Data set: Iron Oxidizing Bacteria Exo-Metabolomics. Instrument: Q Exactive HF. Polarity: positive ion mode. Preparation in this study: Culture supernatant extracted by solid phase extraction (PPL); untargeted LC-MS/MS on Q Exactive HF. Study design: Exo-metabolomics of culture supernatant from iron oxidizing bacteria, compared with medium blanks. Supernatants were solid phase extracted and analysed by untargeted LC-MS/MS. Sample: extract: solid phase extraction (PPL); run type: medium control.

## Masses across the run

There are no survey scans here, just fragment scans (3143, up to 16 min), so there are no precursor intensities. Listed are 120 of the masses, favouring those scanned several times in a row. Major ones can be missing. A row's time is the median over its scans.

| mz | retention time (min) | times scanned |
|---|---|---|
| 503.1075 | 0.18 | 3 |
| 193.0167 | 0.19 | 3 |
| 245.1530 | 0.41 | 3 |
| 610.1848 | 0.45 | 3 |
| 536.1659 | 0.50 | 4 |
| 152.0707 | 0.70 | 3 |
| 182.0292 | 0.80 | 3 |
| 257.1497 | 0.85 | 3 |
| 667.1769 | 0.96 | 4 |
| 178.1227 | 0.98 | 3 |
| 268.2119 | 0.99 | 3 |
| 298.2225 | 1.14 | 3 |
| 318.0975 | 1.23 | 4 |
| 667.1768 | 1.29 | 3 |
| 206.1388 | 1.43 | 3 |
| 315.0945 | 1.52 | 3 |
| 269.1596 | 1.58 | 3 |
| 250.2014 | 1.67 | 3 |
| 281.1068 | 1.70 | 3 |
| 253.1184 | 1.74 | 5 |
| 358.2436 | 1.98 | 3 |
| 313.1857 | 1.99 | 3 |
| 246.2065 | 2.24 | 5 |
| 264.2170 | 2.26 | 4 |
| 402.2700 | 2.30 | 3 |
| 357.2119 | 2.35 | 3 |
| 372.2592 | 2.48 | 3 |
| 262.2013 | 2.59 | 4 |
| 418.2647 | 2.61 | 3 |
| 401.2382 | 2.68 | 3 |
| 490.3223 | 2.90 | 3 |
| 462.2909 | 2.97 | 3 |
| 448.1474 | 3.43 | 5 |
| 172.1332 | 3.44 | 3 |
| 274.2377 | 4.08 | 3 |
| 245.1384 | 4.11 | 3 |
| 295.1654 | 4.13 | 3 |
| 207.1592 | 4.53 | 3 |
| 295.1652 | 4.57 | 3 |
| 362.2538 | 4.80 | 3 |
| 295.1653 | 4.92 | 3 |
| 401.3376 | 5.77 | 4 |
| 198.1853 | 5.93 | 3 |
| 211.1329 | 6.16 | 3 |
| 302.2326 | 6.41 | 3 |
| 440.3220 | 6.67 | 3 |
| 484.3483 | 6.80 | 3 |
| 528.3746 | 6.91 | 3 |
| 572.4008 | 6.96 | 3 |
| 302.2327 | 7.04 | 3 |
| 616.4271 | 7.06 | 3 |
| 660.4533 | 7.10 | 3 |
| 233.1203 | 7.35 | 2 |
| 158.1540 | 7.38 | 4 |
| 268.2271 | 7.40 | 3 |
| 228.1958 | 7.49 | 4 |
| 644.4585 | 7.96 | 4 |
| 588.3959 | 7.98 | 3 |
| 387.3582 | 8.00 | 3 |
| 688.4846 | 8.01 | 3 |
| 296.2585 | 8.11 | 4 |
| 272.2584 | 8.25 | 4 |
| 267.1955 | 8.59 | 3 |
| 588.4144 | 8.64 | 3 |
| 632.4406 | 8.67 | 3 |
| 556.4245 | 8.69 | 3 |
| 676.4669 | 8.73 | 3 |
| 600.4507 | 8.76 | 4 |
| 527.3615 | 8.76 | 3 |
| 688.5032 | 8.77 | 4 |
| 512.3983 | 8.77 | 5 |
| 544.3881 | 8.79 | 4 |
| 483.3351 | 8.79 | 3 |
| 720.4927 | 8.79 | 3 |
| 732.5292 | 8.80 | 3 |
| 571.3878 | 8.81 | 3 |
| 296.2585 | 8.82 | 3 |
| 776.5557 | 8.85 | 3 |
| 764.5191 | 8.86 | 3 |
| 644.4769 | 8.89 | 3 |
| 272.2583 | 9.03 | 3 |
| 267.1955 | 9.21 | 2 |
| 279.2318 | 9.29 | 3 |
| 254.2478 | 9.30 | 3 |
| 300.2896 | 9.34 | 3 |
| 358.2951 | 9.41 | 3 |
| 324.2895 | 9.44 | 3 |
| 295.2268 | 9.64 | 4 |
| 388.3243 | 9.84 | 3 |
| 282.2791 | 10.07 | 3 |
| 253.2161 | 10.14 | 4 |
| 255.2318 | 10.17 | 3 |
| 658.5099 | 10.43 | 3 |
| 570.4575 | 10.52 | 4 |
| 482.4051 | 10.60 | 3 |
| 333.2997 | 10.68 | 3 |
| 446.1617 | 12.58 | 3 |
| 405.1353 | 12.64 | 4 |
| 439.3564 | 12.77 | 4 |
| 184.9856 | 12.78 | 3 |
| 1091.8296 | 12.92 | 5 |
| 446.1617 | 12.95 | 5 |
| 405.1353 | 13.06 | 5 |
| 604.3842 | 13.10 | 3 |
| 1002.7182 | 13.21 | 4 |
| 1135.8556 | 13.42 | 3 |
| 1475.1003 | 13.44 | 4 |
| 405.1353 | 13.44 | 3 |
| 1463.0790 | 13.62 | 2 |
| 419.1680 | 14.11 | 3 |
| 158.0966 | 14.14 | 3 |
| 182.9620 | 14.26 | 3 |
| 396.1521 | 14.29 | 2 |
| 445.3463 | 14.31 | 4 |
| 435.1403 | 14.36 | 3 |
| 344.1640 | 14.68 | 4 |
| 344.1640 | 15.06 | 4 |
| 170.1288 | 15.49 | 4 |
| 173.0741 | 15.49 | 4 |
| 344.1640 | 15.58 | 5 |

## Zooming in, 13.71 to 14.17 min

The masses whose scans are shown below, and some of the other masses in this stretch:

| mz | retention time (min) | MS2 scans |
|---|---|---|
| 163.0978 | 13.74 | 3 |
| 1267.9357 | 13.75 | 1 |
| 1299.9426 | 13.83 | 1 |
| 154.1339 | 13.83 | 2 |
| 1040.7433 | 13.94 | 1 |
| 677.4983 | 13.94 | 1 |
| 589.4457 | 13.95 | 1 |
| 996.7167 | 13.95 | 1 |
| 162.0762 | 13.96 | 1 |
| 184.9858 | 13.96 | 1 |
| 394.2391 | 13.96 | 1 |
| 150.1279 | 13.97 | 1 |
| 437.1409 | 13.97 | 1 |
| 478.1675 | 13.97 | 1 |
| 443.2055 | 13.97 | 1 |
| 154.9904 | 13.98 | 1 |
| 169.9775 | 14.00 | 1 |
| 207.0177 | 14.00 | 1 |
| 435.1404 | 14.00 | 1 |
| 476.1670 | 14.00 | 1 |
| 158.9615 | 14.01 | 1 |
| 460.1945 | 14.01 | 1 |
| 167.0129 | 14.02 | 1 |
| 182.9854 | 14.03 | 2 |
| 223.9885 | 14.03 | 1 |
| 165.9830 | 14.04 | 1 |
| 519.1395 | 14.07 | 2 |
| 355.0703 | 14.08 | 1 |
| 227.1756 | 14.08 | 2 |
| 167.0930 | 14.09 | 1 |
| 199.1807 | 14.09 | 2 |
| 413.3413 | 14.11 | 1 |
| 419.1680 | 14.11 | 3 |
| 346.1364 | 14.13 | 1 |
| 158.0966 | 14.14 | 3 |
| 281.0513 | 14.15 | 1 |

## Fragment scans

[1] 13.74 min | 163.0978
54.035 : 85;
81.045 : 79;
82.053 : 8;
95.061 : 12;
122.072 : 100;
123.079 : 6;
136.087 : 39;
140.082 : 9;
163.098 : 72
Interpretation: Assigned ions: 136.087 C7H10N3+, 122.072 C6H8N3+, 81.045 C4H5N2+, 54.035 C3H4N+. The ion is C8H11N4+. (p = 1.00)

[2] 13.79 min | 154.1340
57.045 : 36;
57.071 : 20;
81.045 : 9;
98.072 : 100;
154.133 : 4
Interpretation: Fragments: 98.072 C4H8N3+, 81.045 C4H5N2+, 57.071 C4H9+, 57.045 C2H5N2+. Likely formula C8H15N3 ([M+H]+, ion C8H16N3+). (p = 0.95)

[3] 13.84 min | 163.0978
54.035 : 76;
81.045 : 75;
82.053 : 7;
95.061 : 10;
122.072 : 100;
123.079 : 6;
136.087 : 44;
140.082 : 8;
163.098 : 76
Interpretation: Fragments: 136.087 C7H10N3+, 122.072 C6H8N3+, 95.061 C5H7N2+, 81.045 C4H5N2+, 54.035 C3H4N+. The ion is C8H11N4+. (p = 1.00)

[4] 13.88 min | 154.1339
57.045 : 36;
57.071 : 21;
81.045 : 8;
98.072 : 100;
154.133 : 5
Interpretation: Peaks explained: 98.072 C4H8N3+, 81.045 C4H5N2+, 57.071 C4H9+, 57.045 C2H5N2+. Likely formula C8H15N3 ([M+H]+, ion C8H16N3+). (p = 0.95)

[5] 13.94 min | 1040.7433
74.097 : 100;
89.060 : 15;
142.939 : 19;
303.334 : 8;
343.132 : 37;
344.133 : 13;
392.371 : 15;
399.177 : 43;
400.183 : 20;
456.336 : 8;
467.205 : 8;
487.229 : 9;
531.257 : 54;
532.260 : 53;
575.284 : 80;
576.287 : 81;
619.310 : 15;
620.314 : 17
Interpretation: Fragments with one fitting formula: 89.060 C4H9O2+, 74.097 C4H12N+.

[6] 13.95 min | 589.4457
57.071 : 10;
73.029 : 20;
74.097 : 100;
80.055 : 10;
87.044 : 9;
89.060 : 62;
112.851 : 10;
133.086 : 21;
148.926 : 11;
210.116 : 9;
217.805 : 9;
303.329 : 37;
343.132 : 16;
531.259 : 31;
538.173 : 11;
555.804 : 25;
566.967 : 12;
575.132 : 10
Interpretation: Fragments with one fitting formula: 133.086 C6H13O3+, 89.060 C4H9O2+, 87.044 C4H7O2+, 74.097 C4H12N+, 73.029 C3H5O2+.

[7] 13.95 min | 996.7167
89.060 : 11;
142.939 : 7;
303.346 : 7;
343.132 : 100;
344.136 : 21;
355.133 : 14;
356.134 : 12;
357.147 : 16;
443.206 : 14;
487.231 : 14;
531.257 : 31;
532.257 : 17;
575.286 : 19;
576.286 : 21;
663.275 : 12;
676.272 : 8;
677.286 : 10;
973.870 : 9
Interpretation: Fragments with one fitting formula: 89.060 C4H9O2+.

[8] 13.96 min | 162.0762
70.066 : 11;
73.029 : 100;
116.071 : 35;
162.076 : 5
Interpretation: Peaks explained: 116.071 C5H10NO2+, 73.029 C3H5O2+, 70.066 C4H8N+. The ion is C6H12NO4+. (p = 0.99)

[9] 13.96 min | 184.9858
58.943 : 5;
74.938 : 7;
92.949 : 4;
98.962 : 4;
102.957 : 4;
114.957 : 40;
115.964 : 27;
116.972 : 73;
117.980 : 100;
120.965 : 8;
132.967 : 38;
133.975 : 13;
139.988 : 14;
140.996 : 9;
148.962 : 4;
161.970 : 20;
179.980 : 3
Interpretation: Likely inorganic or metal-containing ion. (p = 0.80)

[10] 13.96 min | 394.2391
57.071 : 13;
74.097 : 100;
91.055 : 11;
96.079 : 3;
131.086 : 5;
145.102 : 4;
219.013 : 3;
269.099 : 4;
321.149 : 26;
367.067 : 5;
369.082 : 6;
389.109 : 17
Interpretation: Fragments with one fitting formula: 91.055 C7H7+, 74.097 C4H12N+, 57.071 C4H9+.

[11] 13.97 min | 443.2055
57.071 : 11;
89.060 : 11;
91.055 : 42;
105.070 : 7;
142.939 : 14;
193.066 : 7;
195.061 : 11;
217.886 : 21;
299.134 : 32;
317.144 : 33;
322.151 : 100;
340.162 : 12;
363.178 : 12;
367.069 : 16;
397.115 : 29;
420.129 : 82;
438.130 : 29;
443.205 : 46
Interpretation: Fragments with one fitting formula: 105.070 C8H9+, 91.055 C7H7+, 89.060 C4H9O2+.

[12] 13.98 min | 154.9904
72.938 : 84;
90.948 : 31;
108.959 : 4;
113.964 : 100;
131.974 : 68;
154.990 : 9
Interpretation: Likely inorganic or metal-containing ion. (p = 0.80)

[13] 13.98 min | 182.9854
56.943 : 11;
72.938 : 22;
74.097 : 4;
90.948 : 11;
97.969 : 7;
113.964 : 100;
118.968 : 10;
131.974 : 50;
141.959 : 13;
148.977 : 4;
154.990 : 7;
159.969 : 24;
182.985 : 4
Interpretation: Likely inorganic or metal-containing ion. (p = 0.80)

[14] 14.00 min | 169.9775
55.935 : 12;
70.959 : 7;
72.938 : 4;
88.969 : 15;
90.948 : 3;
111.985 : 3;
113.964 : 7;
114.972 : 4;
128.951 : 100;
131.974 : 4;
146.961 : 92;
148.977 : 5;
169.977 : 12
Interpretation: Likely inorganic or metal-containing ion. (p = 0.80)

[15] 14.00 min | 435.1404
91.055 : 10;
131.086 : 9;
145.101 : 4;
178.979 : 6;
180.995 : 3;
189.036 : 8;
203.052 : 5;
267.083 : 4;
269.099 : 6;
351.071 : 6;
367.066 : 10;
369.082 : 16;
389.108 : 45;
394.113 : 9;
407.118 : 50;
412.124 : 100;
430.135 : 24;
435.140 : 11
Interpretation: Fragments with one fitting formula: 131.086 C10H11+, 91.055 C7H7+.

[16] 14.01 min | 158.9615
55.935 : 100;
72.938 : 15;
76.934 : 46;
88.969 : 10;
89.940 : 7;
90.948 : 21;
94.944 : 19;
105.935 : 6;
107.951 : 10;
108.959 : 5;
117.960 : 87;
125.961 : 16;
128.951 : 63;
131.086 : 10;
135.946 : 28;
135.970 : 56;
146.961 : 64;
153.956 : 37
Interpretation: Likely salt cluster ion. (p = 0.80)

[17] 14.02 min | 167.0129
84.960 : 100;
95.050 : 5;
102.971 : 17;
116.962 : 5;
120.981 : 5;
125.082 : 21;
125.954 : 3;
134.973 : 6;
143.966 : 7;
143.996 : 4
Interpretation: Likely inorganic or metal-containing ion. (p = 0.80)

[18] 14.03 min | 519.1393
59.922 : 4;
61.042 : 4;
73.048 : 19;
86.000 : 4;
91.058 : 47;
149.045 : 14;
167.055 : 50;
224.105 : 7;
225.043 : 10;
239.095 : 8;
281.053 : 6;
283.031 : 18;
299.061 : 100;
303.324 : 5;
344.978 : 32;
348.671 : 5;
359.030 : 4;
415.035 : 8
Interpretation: Likely siloxane background ion. (p = 0.95)

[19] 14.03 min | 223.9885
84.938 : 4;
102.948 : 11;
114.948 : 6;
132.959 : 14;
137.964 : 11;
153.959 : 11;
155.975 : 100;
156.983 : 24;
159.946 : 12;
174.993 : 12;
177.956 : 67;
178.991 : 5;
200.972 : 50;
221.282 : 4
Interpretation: Likely inorganic or metal-containing ion. (p = 0.80)

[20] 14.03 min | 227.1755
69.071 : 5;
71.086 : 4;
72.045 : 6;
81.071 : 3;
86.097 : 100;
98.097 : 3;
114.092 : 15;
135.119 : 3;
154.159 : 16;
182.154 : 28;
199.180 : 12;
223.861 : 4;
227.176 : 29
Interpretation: Assigned ions: 182.154 C11H20NO+, 154.159 C10H20N+, 86.097 C5H12N+. [M+H]+ of C12H22N2O2; a weak lead is Cyclo(L-leucyl-leucyl), CC(C)CC1NC(=O)C(CC(C)C)NC1=O or something close to it. (p = 0.52). Class: Carboxylic acids and derivatives.
Structure candidates for C12H22N2O2 [M+H]+, most likely first: Cyclo(L-leucyl-leucyl), CC(C)CC1NC(=O)C(CC(C)C)NC1=O: 0.31; Cyclo-(Leu-Ile), CCC(C)C1N=C(O)C(CC(C)C)N=C1O: 0.04; none of these: 0.65

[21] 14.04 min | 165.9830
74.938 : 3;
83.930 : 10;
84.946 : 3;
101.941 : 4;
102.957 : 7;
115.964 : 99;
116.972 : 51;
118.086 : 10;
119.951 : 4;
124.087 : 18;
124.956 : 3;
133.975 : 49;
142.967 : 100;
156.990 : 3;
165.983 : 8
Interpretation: Likely inorganic or metal-containing ion. (p = 0.80)

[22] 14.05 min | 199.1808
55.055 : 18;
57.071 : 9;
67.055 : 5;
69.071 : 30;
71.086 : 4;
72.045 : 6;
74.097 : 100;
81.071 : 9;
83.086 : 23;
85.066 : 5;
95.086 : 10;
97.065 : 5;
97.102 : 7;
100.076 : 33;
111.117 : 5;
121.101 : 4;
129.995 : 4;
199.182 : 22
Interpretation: Assigned ions: 100.076 C5H10NO+, 74.097 C4H12N+, 69.071 C5H9+. The ion is C11H23N2O+. (p = 0.97) Class: Organic carbonic acids and derivatives. May be an in-source fragment.

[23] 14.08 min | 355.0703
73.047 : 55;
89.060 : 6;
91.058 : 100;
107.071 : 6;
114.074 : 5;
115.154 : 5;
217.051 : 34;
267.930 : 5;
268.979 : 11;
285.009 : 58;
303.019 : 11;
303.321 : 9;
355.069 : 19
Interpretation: Likely siloxane background ion. (p = 0.95)

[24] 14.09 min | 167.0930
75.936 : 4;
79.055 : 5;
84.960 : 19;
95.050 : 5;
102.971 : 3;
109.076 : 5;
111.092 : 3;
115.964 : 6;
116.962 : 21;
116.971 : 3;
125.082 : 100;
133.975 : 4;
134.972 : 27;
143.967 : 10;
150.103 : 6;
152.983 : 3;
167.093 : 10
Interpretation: Ion formula probably C7H11N4O+. This spectrum alone may not be enough to confirm it. (p = 0.74)

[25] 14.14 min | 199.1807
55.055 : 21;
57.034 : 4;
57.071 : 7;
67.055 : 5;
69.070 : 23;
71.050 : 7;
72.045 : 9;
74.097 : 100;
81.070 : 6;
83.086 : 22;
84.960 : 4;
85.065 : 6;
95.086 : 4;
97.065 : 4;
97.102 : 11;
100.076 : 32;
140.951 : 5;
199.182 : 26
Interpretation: Fragment formulas: 100.076 C5H10NO+, 74.097 C4H12N+, 69.070 C5H9+. The ion is C11H23N2O+. (p = 1.00) Class: Organic carbonic acids and derivatives. May be an in-source fragment.

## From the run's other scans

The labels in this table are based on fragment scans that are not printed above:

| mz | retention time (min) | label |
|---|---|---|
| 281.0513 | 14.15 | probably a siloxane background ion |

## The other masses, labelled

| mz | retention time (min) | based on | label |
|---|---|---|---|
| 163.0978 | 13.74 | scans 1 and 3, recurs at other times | C8H11N4+ (perhaps background, or a peak's tail) |
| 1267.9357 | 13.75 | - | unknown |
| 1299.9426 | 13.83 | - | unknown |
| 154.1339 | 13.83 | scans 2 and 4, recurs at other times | probably C8H15N3 [M+H]+ (perhaps background, or a peak's tail) |
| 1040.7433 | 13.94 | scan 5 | unknown |
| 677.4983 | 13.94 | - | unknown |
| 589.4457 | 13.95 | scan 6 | unknown |
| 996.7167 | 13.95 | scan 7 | unknown |
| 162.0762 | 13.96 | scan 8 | C6H12NO4+ |
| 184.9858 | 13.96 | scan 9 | probably an inorganic or metal-containing ion |
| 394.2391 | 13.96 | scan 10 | unknown |
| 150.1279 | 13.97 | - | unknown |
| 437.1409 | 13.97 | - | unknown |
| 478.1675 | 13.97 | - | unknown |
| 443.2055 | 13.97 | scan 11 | unknown |
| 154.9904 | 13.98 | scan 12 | probably an inorganic or metal-containing ion |
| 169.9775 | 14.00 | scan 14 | probably an inorganic or metal-containing ion |
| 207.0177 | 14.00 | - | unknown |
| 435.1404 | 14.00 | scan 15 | unknown |
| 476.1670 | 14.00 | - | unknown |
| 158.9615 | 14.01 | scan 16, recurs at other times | probably a salt cluster ion (perhaps background, or a peak's tail) |
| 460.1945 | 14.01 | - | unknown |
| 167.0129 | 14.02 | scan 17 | probably an inorganic or metal-containing ion |
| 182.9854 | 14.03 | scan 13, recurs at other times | probably an inorganic or metal-containing ion (perhaps background, or a peak's tail) |
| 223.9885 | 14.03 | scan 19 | probably an inorganic or metal-containing ion |
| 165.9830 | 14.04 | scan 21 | probably an inorganic or metal-containing ion |
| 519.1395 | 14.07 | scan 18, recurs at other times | probably a siloxane background ion (perhaps background, or a peak's tail) |
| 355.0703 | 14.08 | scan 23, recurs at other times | probably a siloxane background ion (perhaps background, or a peak's tail) |
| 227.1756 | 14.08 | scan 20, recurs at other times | tentatively Cyclo(L-leucyl-leucyl) or an isomer, C12H22N2O2 [M+H]+ (perhaps background, or a peak's tail) |
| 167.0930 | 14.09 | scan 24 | tentatively C7H11N4O+ |
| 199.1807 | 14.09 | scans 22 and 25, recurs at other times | C11H23N2O+ (perhaps background, or a peak's tail) |
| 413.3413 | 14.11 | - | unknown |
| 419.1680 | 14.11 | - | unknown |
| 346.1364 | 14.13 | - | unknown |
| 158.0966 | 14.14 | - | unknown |